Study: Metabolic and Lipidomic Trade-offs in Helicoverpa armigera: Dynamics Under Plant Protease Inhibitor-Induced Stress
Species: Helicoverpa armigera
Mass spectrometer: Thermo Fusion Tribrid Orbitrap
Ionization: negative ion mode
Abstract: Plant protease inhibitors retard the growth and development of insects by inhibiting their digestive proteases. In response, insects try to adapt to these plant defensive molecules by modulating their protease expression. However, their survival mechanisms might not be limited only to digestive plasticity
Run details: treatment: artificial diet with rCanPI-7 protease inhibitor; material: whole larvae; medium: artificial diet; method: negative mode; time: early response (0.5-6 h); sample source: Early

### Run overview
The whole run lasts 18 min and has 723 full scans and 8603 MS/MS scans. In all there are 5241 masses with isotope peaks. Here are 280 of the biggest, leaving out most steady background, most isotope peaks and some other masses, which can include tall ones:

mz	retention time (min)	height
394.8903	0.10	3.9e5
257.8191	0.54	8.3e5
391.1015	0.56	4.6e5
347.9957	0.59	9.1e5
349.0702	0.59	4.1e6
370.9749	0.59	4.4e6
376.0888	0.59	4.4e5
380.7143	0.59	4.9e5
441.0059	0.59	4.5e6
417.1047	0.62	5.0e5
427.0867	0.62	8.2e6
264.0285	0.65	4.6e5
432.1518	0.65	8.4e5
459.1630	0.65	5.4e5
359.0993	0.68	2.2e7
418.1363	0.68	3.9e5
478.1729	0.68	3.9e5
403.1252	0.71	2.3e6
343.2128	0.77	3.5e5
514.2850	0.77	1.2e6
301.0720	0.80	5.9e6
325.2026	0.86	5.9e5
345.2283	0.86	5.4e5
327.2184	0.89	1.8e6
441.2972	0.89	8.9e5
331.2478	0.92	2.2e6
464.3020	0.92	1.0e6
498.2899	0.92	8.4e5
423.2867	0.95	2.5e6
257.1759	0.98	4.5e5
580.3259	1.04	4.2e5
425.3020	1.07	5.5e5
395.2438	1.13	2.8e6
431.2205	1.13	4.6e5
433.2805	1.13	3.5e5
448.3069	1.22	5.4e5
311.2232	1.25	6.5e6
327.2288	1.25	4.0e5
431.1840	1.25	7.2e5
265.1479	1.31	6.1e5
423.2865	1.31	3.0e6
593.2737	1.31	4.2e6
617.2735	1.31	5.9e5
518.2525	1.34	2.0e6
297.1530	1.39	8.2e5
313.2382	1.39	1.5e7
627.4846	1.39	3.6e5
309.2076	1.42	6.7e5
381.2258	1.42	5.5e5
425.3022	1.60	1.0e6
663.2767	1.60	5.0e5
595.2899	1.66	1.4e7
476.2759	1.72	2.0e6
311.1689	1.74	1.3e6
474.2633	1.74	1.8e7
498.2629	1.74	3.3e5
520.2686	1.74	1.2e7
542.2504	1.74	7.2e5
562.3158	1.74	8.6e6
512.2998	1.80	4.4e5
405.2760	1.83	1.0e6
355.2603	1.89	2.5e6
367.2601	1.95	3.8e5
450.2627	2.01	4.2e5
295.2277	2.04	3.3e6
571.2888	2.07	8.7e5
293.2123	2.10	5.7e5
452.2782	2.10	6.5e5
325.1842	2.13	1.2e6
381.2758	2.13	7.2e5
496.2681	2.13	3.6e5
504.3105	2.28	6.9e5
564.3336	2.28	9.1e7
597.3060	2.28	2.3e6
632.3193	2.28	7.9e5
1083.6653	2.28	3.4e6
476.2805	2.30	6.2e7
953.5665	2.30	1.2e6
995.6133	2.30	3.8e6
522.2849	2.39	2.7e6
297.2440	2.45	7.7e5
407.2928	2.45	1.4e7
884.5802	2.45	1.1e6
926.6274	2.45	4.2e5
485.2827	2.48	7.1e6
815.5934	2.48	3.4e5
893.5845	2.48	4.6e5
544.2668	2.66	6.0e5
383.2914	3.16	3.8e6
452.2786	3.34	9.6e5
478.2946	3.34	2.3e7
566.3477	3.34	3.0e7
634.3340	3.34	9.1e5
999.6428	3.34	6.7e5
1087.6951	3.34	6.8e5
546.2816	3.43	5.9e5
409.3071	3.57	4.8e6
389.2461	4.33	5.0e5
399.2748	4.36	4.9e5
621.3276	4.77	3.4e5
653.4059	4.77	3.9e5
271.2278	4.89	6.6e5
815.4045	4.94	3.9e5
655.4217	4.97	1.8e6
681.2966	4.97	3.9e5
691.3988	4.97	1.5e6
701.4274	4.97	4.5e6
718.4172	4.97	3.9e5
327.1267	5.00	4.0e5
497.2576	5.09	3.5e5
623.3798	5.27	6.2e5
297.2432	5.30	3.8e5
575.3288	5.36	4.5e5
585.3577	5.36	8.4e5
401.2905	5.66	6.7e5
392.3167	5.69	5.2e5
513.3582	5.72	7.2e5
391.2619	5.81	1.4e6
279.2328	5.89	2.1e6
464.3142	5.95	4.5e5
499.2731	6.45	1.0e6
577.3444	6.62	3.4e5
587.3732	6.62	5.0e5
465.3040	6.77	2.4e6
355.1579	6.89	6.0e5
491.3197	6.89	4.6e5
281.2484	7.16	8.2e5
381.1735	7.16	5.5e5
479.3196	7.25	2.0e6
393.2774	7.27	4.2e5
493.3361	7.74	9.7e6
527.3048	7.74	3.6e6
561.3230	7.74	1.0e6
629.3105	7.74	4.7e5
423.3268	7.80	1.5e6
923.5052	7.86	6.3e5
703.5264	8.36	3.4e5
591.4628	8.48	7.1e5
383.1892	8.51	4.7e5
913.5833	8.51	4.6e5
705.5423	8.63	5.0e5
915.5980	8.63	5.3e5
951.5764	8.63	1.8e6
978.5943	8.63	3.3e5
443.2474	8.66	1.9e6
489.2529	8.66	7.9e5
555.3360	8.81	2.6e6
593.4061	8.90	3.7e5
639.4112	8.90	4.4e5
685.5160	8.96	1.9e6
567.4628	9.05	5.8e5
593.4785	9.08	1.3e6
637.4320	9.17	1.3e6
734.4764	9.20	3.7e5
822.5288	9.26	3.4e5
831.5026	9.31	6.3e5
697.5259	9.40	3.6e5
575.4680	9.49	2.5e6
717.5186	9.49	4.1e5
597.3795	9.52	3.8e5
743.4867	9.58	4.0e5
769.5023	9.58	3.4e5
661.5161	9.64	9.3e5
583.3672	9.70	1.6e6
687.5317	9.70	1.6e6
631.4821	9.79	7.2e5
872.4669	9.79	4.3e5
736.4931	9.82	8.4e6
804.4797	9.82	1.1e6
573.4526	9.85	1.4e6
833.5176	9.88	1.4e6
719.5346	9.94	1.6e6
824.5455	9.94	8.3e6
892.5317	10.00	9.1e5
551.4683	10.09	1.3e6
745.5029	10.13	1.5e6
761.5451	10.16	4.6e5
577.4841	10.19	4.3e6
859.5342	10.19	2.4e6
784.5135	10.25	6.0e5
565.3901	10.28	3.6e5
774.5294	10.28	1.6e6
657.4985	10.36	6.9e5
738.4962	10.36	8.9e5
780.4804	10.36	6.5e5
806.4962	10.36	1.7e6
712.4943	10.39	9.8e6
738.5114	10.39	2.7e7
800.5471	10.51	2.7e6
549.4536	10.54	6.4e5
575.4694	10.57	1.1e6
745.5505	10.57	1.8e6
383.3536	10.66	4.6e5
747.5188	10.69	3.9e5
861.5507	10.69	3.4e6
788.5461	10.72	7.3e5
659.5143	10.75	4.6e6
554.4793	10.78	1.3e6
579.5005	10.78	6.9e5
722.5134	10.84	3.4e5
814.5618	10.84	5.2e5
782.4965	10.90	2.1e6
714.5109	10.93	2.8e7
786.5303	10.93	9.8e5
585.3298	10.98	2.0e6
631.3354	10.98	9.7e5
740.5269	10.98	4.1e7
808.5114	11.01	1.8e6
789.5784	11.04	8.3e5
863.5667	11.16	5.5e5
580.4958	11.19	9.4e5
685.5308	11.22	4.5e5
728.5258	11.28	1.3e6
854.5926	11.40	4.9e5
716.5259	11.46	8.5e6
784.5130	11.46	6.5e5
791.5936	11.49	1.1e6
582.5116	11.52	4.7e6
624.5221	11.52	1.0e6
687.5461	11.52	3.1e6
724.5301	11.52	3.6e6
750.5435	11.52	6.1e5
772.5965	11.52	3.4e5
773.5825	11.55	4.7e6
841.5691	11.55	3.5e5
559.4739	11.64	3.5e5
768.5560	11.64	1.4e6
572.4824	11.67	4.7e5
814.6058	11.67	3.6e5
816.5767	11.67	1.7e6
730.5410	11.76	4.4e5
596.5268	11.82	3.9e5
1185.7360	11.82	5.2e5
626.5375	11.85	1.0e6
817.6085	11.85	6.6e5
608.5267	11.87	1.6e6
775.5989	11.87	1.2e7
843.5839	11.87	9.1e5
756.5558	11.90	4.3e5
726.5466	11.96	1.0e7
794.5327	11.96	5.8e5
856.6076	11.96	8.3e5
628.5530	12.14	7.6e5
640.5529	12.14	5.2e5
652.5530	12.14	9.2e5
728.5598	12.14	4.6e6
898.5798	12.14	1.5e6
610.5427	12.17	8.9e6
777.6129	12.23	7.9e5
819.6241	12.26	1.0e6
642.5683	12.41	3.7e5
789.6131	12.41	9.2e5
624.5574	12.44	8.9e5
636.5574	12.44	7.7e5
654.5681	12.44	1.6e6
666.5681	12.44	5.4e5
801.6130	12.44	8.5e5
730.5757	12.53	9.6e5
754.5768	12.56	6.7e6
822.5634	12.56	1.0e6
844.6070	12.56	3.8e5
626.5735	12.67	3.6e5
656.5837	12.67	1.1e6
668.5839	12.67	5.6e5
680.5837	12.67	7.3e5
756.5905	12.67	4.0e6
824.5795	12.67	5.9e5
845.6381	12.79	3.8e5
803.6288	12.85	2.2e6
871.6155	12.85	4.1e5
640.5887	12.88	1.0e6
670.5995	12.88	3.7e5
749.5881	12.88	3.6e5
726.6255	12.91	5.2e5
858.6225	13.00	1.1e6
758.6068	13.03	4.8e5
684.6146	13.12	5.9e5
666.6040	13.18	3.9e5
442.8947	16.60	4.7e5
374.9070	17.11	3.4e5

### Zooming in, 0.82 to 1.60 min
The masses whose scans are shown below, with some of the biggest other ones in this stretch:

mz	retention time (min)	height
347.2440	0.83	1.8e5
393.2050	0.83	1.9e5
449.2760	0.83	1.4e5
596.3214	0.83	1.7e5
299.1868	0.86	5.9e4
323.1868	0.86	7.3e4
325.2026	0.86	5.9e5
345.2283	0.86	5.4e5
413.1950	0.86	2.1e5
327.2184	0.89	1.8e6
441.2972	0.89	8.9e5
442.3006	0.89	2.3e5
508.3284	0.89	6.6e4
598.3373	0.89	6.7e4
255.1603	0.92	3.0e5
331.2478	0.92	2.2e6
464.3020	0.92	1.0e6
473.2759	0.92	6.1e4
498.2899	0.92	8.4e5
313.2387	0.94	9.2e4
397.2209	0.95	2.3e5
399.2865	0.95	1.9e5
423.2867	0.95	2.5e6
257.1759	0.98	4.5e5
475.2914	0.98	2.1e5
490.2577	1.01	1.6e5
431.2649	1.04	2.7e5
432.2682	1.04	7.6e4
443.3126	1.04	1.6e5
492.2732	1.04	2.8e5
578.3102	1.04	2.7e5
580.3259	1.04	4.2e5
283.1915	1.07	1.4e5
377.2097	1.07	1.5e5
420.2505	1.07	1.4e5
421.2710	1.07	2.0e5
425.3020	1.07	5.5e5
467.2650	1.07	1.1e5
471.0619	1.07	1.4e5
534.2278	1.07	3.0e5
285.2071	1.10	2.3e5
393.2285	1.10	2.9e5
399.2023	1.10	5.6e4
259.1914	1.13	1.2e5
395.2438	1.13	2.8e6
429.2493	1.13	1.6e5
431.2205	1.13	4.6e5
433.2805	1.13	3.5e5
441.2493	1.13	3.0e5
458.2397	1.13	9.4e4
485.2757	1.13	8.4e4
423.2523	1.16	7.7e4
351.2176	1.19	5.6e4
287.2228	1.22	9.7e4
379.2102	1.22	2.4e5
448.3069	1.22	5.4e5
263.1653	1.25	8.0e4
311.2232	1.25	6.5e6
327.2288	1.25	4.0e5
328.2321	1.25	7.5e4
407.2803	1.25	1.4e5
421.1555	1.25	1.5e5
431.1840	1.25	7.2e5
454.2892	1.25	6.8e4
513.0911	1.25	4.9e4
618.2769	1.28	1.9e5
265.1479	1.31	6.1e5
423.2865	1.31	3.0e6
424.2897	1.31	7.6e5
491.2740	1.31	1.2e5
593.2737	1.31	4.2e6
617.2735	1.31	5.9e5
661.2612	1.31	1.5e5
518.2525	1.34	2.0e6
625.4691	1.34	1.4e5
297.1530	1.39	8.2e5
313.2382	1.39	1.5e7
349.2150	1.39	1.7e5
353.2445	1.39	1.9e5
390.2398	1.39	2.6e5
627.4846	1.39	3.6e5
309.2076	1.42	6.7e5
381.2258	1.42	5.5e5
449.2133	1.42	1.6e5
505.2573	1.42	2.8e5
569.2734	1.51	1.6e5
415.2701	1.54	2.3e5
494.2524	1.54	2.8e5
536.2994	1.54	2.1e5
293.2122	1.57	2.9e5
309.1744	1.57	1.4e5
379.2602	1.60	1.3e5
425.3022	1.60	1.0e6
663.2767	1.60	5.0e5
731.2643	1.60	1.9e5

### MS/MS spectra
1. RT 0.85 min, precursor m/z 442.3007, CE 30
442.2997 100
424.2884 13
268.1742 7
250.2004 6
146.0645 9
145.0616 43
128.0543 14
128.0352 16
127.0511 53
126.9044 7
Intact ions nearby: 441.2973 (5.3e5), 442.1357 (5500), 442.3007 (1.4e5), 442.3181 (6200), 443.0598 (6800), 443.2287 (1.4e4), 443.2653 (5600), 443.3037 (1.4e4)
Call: Likely formula C23H42N2O6 ([M-H]-, ion C23H41N2O6-). Confidence 0.93. Class: Carboxylic acids and derivatives. What was isolated is the M+1 isotope of that ion.

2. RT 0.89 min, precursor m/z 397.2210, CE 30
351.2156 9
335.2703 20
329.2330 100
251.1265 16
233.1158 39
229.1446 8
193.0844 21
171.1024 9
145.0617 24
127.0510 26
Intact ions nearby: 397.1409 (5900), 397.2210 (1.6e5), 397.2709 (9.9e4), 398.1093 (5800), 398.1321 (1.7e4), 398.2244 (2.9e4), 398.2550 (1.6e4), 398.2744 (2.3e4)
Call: Tentative composition C21H33O7-.

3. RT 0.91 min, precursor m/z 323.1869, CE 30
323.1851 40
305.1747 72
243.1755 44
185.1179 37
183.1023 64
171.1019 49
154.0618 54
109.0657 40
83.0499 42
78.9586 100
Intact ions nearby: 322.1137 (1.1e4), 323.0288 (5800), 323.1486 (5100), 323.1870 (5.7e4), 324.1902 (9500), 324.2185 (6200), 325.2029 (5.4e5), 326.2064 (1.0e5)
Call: Tentative composition C18H27O5-. Confidence 0.79.
Peak formulas, by exact mass: 83.0499 = C5H7O-; 109.0657 = C7H9O-; 171.1019 = C9H15O3-; 183.1023 = C10H15O3-; 185.1179 = C10H17O3-; 243.1755 = C17H23O- (CH4O4 lost); 305.1747 = C18H25O4- (H2O lost); 323.1851 = C18H27O5- precursor

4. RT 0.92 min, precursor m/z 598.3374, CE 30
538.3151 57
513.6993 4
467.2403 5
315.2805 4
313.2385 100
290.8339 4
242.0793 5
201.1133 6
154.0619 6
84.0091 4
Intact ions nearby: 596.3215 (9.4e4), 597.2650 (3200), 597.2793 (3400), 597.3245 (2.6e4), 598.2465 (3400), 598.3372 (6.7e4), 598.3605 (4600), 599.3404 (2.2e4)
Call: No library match. Formula: undetermined. Neutral losses: C2H4O2 to 538.3151.

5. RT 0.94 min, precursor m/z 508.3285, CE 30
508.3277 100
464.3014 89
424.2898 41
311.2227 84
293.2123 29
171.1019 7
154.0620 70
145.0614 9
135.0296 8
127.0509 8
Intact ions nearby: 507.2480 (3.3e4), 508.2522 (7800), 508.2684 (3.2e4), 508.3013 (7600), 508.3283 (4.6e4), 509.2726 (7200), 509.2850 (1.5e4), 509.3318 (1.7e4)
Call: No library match. Formula: undetermined. The spectrum may be mixed.

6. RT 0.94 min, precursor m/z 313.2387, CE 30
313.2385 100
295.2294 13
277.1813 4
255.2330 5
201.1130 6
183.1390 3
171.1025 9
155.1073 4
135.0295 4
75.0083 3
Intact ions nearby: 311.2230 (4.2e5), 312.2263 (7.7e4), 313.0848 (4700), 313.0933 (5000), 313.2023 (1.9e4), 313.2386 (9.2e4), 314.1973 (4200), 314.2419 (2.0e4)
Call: Ion formula C18H33O4-; adduct and structure open. This scan alone may not settle the call. Confidence 0.98.
Peak formulas, by exact mass: 75.0083 = C2H3O3-; 155.1073 = C9H15O2-; 171.1025 = C9H15O3-; 183.1390 = C11H19O2-; 201.1130 = C10H17O4-; 255.2330 = C16H31O2- (C2H2O2 lost); 313.2385 = C18H33O4- precursor

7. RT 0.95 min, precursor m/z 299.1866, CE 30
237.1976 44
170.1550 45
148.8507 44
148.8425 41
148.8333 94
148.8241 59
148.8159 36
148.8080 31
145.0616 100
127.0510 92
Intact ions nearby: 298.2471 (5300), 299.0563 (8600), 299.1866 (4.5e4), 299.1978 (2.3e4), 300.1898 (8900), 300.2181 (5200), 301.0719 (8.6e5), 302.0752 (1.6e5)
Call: Ion formula C16H27O5-; adduct and structure open. This scan alone may not settle the call. Some main peaks are unassigned, so the spectrum may be mixed. The spectrum may be mixed.

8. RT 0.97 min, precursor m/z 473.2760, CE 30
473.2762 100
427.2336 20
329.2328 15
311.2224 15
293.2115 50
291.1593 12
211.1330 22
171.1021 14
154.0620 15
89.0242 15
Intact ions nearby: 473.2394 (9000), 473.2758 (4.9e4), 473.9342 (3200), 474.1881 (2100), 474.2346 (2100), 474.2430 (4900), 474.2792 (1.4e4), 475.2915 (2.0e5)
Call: Tentative composition C24H41O9-. Confidence 0.71.
Peak formulas, by exact mass: 89.0242 = C3H5O3-; 171.1021 = C9H15O3-; 211.1330 = C12H19O3-; 293.2115 = C18H29O3-; 311.2224 = C18H31O4-; 329.2328 = C18H33O5-; 427.2336 = C22H35O8- (C2H6O lost); 473.2762 = C24H41O9- precursor

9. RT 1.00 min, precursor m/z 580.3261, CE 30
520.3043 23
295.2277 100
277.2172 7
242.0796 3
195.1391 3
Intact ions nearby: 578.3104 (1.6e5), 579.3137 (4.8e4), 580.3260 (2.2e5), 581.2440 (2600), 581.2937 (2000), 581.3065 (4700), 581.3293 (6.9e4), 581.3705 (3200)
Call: Tentatively the lipid LPC 18:2;O (C26H50NO8P, [M+HCOO]-). Confidence 0.95.
Peak formulas, by exact mass: 277.2172 = C18H29O2-; 295.2277 = C18H31O3-; 520.3043 = C25H47NO8P- (C2H4O2 lost)

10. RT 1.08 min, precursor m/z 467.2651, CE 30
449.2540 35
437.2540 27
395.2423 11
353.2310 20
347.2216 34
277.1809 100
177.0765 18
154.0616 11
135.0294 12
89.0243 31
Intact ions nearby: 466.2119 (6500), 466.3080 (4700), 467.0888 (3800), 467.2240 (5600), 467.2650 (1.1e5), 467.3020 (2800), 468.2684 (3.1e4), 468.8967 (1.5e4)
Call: Tentative composition C25H39O8-. Confidence 0.68.
Peak formulas, by exact mass: 89.0243 = C3H5O3-; 135.0294 = C4H7O5-; 177.0765 = C7H13O5-; 277.1809 = C17H25O3-; 347.2216 = C21H31O4-; 395.2423 = C22H35O6- (C3H4O2 lost); 437.2540 = C24H37O7- (CH2O lost); 449.2540 = C25H37O7- (H2O lost)

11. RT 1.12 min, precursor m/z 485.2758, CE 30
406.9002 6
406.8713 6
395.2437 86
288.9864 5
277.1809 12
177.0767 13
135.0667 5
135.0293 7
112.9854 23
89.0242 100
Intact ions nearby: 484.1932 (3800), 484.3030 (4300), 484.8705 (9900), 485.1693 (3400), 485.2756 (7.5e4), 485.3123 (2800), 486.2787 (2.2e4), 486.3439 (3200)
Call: Tentative composition C25H41O9-. This ion alone may not settle the call. Confidence 0.58.
Peak formulas, by exact mass: 89.0242 = C3H5O3-; 135.0293 = C4H7O5-; 135.0667 = C5H11O4-; 177.0767 = C7H13O5-; 277.1809 = C17H25O3-; 395.2437 = C22H35O6- (C3H6O3 lost)

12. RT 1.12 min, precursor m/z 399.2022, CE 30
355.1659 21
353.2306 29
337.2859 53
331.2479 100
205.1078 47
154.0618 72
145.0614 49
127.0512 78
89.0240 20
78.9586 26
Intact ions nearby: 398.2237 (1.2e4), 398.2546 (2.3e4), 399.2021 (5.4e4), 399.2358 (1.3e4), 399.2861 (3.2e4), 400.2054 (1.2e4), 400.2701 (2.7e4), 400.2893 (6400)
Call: Tentative composition C20H31O8-. This scan alone may not settle the call. Some main peaks are unassigned, so the spectrum may be mixed. The spectrum may be mixed.

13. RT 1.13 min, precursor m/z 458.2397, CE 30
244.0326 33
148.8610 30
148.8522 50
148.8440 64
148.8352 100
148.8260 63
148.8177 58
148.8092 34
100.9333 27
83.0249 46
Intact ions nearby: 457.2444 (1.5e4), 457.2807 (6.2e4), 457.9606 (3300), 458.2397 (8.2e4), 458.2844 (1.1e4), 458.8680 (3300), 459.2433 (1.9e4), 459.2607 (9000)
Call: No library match. Formula: undetermined.

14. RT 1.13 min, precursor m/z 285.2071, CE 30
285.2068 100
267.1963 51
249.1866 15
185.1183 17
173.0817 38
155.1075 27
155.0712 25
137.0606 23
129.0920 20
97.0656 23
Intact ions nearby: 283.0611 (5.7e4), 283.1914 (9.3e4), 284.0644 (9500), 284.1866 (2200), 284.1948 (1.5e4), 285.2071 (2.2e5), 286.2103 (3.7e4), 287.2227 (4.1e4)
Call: Likely formula C16H30O4 ([M-H]-, ion C16H29O4-). Confidence 0.99. Class: Fatty Acyls.
Peak formulas, by exact mass: 97.0656 = C6H9O-; 129.0920 = C7H13O2-; 137.0606 = C8H9O2-; 155.0712 = C8H11O3-; 155.1075 = C9H15O2-; 173.0817 = C8H13O4-; 185.1183 = C10H17O3-; 249.1866 = C16H25O2- (2 H2O lost); 267.1963 = C16H27O3- (H2O lost); 285.2068 = C16H29O4- precursor

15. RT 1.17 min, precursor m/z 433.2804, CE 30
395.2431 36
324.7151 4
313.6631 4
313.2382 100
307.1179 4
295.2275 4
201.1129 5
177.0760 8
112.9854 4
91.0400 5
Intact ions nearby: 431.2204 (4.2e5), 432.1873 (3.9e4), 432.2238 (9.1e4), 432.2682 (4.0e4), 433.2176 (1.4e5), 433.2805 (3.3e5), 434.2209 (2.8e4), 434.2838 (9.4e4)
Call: Tentatively the lipid MG 18:1;O2 (C21H40O6, [M+HCOO]-). Confidence 0.64.
Peak formulas, by exact mass: 91.0400 = C3H7O3-; 177.0760 = C7H13O5-; 201.1129 = C10H17O4-; 313.2382 = C18H33O4-

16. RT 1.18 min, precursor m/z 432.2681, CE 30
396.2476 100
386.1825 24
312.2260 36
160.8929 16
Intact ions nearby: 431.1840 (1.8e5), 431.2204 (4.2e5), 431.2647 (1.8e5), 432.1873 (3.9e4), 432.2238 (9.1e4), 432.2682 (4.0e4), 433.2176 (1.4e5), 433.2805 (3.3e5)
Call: Tentative composition C22H39O8-. What was isolated is the M+1 isotope of that ion. The spectrum may be mixed.

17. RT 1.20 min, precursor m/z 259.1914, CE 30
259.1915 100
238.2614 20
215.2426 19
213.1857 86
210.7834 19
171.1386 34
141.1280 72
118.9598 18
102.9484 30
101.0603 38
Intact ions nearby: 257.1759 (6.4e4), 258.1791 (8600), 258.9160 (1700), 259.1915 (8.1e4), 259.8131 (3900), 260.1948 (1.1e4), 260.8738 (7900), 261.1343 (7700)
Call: Tentative composition C14H27O4-. This scan alone may not settle the call. Confidence 0.74.
Peak formulas, by exact mass: 101.0603 = C5H9O2-; 141.1280 = C9H17O-; 171.1386 = C10H19O2- (C4H8O2 lost); 213.1857 = C13H25O2- (CH2O2 lost); 259.1915 = C14H27O4- precursor

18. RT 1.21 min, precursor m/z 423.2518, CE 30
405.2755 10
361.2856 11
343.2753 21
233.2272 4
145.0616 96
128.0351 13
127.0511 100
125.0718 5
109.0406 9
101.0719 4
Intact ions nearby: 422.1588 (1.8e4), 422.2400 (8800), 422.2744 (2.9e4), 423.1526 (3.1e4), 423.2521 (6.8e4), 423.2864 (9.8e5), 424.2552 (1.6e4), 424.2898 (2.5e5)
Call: Elutes with scan 15, and the two masses fit one molecule, C21H40O6, as [M+HCOO]- there and [M+Cl]- here. Going by this scan only: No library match. Candidate ion formulas, none certain: C22H35N2O6- 0.09. The spectrum may be mixed.

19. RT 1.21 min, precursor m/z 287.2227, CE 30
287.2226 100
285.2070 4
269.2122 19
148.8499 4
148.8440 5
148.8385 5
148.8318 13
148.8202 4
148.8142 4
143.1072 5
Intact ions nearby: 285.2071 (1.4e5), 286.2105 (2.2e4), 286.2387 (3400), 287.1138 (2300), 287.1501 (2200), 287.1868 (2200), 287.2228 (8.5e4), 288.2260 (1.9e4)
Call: Ion formula C16H31O4-; adduct and structure open.

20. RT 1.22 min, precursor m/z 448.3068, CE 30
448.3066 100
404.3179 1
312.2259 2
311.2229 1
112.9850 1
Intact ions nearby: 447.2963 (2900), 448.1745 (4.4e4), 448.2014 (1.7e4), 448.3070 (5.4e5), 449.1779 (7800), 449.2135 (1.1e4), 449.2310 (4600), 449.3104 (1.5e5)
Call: Tentative composition C26H42NO5-.

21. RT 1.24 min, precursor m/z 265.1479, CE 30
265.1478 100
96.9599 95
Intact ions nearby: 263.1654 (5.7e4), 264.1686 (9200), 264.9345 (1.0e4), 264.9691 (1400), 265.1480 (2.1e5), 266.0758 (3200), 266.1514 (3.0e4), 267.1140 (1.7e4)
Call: Likely formula C12H26O4S ([M-H]-, ion C12H25O4S-). Confidence 0.83. Class: Organic sulfuric acids and derivatives.
Peak formulas, by exact mass: 96.9599 = HO4S-; 265.1478 = C12H25O4S- precursor

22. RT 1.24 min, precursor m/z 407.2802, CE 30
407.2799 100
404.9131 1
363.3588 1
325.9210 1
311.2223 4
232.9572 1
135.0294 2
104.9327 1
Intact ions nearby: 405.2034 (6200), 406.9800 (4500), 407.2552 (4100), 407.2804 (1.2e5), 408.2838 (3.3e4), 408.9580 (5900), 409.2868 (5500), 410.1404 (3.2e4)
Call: Tentative composition C24H39O5-.

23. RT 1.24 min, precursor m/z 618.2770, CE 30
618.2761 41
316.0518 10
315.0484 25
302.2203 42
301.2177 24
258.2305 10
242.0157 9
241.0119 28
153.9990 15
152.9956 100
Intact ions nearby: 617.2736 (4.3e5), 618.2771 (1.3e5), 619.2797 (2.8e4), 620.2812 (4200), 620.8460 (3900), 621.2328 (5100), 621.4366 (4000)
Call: Ion formula C29H46O12P-; adduct and structure open. What was isolated is the M+1 isotope of that ion. Confidence 0.98.

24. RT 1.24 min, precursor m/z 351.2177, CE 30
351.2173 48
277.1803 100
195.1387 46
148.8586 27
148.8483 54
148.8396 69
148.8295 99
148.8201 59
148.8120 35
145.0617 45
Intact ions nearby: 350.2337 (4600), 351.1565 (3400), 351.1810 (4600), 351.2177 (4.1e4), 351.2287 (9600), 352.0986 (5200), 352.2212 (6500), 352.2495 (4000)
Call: Tentative composition C20H31O5-. This scan alone may not settle the call. Some main peaks are unassigned, so the spectrum may be mixed.

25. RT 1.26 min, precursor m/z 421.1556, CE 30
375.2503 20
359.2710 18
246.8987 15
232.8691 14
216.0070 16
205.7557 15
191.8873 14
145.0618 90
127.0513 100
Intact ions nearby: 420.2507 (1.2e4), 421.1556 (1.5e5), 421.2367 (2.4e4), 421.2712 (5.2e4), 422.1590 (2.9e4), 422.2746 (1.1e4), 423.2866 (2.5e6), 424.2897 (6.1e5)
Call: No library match. Candidate ion formulas, none certain: C19H25N4O5S- 0.18.

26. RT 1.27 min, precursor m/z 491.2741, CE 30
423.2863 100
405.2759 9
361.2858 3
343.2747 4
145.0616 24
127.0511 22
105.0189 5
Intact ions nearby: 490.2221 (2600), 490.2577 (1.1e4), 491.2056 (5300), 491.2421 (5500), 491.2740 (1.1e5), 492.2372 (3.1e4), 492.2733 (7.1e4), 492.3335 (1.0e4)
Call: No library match. Formula: undetermined.

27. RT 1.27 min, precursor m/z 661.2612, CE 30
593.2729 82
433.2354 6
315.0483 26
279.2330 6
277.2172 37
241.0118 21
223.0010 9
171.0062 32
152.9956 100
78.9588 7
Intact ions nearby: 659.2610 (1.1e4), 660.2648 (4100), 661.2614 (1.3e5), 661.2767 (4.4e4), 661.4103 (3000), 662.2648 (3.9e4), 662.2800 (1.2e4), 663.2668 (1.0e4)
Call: Likely the lipid LPI 18:3 (C27H47O12P, [M-H+HCOONa]-). This ion alone may not settle the call. Confidence 0.87.
Peak formulas, by exact mass: 78.9588 = O3P-; 277.2172 = C18H29O2-; 279.2330 = C18H31O2-

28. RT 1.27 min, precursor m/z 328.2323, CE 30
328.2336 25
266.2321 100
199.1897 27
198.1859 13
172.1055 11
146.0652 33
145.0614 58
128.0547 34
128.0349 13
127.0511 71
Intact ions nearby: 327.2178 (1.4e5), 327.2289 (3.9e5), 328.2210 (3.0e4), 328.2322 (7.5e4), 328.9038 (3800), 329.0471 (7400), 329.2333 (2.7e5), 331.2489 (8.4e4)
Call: Ion formula C17H31N2O4-; adduct and structure open. What was isolated is the M+1 isotope of that ion.

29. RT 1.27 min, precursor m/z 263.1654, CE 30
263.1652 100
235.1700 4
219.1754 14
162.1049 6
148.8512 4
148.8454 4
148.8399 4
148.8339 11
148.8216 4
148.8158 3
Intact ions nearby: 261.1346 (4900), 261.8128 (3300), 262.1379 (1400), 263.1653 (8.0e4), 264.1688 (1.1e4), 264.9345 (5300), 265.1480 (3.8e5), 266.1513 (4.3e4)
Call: Likely formula C16H24O3 ([M-H]-, ion C16H23O3-).

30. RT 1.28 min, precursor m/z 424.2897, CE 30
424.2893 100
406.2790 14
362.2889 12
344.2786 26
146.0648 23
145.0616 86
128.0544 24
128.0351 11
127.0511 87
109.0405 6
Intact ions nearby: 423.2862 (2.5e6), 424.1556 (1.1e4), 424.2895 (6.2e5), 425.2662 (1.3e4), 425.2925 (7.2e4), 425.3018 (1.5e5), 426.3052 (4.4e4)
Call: Likely formula C23H40N2O5 ([M-H]-, ion C23H39N2O5-). Confidence 0.92. Class: Carboxylic acids and derivatives. What was isolated is the M+1 isotope of that ion.

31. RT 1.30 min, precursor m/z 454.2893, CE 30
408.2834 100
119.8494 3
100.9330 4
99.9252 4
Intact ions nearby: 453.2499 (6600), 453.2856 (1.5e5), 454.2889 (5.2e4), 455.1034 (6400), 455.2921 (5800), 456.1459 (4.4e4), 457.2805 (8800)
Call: Ion formula C25H41O7-; adduct and structure open. What was isolated is the M+1 isotope of that ion.

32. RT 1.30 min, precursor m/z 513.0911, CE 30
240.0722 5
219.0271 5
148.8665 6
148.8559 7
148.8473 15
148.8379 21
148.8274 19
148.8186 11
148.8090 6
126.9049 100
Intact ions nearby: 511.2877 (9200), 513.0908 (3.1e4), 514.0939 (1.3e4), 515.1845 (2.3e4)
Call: Likely inorganic or metal-containing ion. Confidence 0.65.

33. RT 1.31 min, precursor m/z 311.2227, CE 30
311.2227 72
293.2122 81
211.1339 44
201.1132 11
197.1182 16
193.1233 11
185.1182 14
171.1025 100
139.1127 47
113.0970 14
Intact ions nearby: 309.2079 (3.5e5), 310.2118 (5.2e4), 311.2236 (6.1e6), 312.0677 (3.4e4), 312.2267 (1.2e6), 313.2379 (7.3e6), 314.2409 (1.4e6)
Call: Ion formula C18H31O4-; adduct and structure open. Confidence 1.00. Class: Fatty Acyls.
Peak formulas, by exact mass: 113.0970 = C7H13O-; 139.1127 = C9H15O-; 171.1025 = C9H15O3-; 185.1182 = C10H17O3-; 193.1233 = C12H17O2-; 197.1182 = C11H17O3-; 201.1132 = C10H17O4-; 211.1339 = C12H19O3-; 293.2122 = C18H29O3- (H2O lost); 311.2227 = C18H31O4- precursor

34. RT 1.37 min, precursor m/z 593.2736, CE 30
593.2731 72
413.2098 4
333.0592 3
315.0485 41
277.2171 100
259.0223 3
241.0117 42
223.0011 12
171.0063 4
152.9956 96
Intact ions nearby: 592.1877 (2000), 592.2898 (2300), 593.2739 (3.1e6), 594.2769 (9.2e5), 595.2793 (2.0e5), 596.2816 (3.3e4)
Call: Comes out with scan 27, and together they fit one molecule, C27H47O12P, as [M-H+HCOONa]- there and [M-H]- here. lysophosphatidylinositol; LPI 18:3; C27H47O12P; [M-H]-.
Peak formulas, by exact mass: 152.9956 = C3H6O5P-; 223.0011 = C6H8O7P-; 241.0117 = C6H10O8P-; 277.2171 = C18H29O2-; 315.0485 = C9H16O10P-; 593.2731 = C27H46O12P- precursor

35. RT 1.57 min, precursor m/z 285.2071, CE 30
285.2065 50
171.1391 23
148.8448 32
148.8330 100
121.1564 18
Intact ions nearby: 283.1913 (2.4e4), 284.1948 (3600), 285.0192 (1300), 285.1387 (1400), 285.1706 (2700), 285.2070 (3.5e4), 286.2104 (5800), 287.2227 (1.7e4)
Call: Tentative composition C16H29O4-. This scan alone may not settle the call. Some main peaks are unassigned, so the spectrum may be mixed.

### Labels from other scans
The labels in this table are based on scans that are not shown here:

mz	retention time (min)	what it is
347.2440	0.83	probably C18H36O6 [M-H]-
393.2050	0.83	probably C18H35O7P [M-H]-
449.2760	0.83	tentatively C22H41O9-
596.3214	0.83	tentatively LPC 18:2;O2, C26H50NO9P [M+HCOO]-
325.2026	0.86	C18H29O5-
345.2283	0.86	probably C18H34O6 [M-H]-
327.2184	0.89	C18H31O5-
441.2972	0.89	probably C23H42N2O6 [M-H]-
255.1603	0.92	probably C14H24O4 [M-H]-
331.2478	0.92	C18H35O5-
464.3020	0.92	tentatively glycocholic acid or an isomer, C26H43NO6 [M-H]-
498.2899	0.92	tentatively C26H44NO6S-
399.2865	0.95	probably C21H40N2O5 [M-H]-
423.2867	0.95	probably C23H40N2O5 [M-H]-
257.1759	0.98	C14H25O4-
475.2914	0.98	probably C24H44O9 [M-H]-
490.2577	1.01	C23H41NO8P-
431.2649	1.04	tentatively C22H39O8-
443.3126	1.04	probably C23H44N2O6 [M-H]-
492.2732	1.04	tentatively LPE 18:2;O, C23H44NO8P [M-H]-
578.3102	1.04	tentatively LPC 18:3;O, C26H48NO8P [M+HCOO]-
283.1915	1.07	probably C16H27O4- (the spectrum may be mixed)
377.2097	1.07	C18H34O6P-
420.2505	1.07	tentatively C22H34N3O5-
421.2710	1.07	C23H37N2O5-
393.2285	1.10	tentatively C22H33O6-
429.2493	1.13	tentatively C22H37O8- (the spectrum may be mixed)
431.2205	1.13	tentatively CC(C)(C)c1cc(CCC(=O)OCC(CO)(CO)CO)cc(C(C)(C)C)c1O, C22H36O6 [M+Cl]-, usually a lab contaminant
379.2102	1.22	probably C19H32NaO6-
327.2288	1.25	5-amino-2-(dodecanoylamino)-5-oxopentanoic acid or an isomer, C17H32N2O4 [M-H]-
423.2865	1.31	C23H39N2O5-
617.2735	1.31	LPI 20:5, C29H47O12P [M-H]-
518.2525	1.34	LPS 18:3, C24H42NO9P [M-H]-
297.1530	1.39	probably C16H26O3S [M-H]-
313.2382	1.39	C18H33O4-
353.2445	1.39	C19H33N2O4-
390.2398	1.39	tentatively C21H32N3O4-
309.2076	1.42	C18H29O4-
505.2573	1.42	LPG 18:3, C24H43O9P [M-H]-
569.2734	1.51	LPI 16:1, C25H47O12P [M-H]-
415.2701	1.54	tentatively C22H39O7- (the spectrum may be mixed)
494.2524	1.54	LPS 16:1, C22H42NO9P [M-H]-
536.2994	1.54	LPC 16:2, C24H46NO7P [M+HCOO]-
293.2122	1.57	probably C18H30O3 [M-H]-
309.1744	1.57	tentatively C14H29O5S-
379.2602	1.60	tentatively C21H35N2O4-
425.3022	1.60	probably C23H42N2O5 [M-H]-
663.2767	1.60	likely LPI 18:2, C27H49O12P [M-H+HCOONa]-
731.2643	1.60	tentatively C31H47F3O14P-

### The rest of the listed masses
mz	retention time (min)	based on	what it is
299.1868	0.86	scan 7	probably C16H27O5- (the spectrum may be mixed)
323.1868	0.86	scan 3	tentatively C18H27O5-
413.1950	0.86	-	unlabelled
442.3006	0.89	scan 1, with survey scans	probably an isotope peak of 441.2972
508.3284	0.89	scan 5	unlabelled
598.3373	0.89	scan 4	unlabelled
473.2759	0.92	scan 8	tentatively C24H41O9-
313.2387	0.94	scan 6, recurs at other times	probably C18H33O4- (perhaps background, or a peak's tail)
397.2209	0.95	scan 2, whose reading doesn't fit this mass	unlabelled
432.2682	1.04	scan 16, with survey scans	probably an isotope peak of 431.2649
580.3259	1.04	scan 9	tentatively LPC 18:2;O, C26H50NO8P [M+HCOO]-
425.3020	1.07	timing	probably [M-H-H2O]- of the molecule that gives 443.3126 (C23H44N2O6)
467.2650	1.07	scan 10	tentatively C25H39O8-
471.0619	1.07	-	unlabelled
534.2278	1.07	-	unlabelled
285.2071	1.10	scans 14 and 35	probably C16H30O4 [M-H]-
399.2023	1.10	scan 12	tentatively C20H31O8- (the spectrum may be mixed)
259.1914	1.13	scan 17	tentatively C14H27O4-
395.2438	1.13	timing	probably [M-H]- of the molecule that gives 431.2205 (C22H36O6), usually a lab contaminant
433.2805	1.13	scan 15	tentatively MG 18:1;O2, C21H40O6 [M+HCOO]-
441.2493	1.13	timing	probably [M+HCOO]- of the molecule that gives 431.2205 (C22H36O6), usually a lab contaminant
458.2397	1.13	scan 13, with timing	probably [M+NO3]- of the molecule that gives 431.2205 (C22H36O6), usually a lab contaminant
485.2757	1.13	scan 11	tentatively C25H41O9-
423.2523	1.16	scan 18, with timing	probably [M+Cl]- of the molecule that gives 433.2805 (tentatively MG 18:1;O2)
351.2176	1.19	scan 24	tentatively C20H31O5- (the spectrum may be mixed)
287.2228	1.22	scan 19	probably C16H31O4-
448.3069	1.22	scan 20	tentatively C26H42NO5-
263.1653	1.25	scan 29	probably C16H24O3 [M-H]-
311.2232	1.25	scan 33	C18H31O4-
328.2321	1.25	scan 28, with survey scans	probably an isotope peak of 327.2288
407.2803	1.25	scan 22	tentatively C24H39O5-
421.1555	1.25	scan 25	unlabelled
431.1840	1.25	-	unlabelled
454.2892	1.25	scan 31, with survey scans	probably an isotope peak of 453.2859
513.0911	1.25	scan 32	probably an inorganic or metal-containing ion
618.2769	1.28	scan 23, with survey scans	probably an isotope peak of 617.2735
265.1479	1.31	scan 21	probably C12H26O4S [M-H]-
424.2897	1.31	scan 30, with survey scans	probably an isotope peak of 423.2865
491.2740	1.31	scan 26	unlabelled
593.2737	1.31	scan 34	LPI 18:3, C27H47O12P [M-H]-
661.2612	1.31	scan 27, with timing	probably [M-H+HCOONa]- of the molecule that gives 593.2737 (LPI 18:3)
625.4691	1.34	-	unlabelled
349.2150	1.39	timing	probably [M+Cl]- of the molecule that gives 313.2382 (C18H34O4)
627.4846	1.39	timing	probably [2M-H]- of the molecule that gives 313.2382 (C18H34O4)
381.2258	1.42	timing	probably [M-H+HCOONa]- of the molecule that gives 313.2382 (C18H34O4)
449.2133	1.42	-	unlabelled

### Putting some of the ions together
- At 1.04 min, 2 masses probably come from one molecule, C23H44N2O6: 443.3126 [M-H]- and 425.3020 [M-H-H2O]-.
- At 1.13 min, 2 masses probably come from one molecule, tentatively MG 18:1;O2 (C21H40O6): 433.2805 [M+HCOO]- and 423.2523 [M+Cl]-.
- At 1.13 min, 4 masses probably come from one molecule, tentatively CC(C)(C)c1cc(CCC(=O)OCC(CO)(CO)CO)cc(C(C)(C)C)c1O (C22H36O6), usually a lab contaminant: 431.2205 [M+Cl]-, 395.2438 [M-H]-, 441.2493 [M+HCOO]- and 458.2397 [M+NO3]-.
- At 1.31 min, 2 masses probably come from one molecule, LPI 18:3 (C27H47O12P): 593.2737 [M-H]- and 661.2612 [M-H+HCOONa]-.
- At 1.39 min, 4 masses probably come from one molecule, C18H34O4: 313.2382 [M-H]-, 349.2150 [M+Cl]-, 381.2258 [M-H+HCOONa]- and 627.4846 [2M-H]-.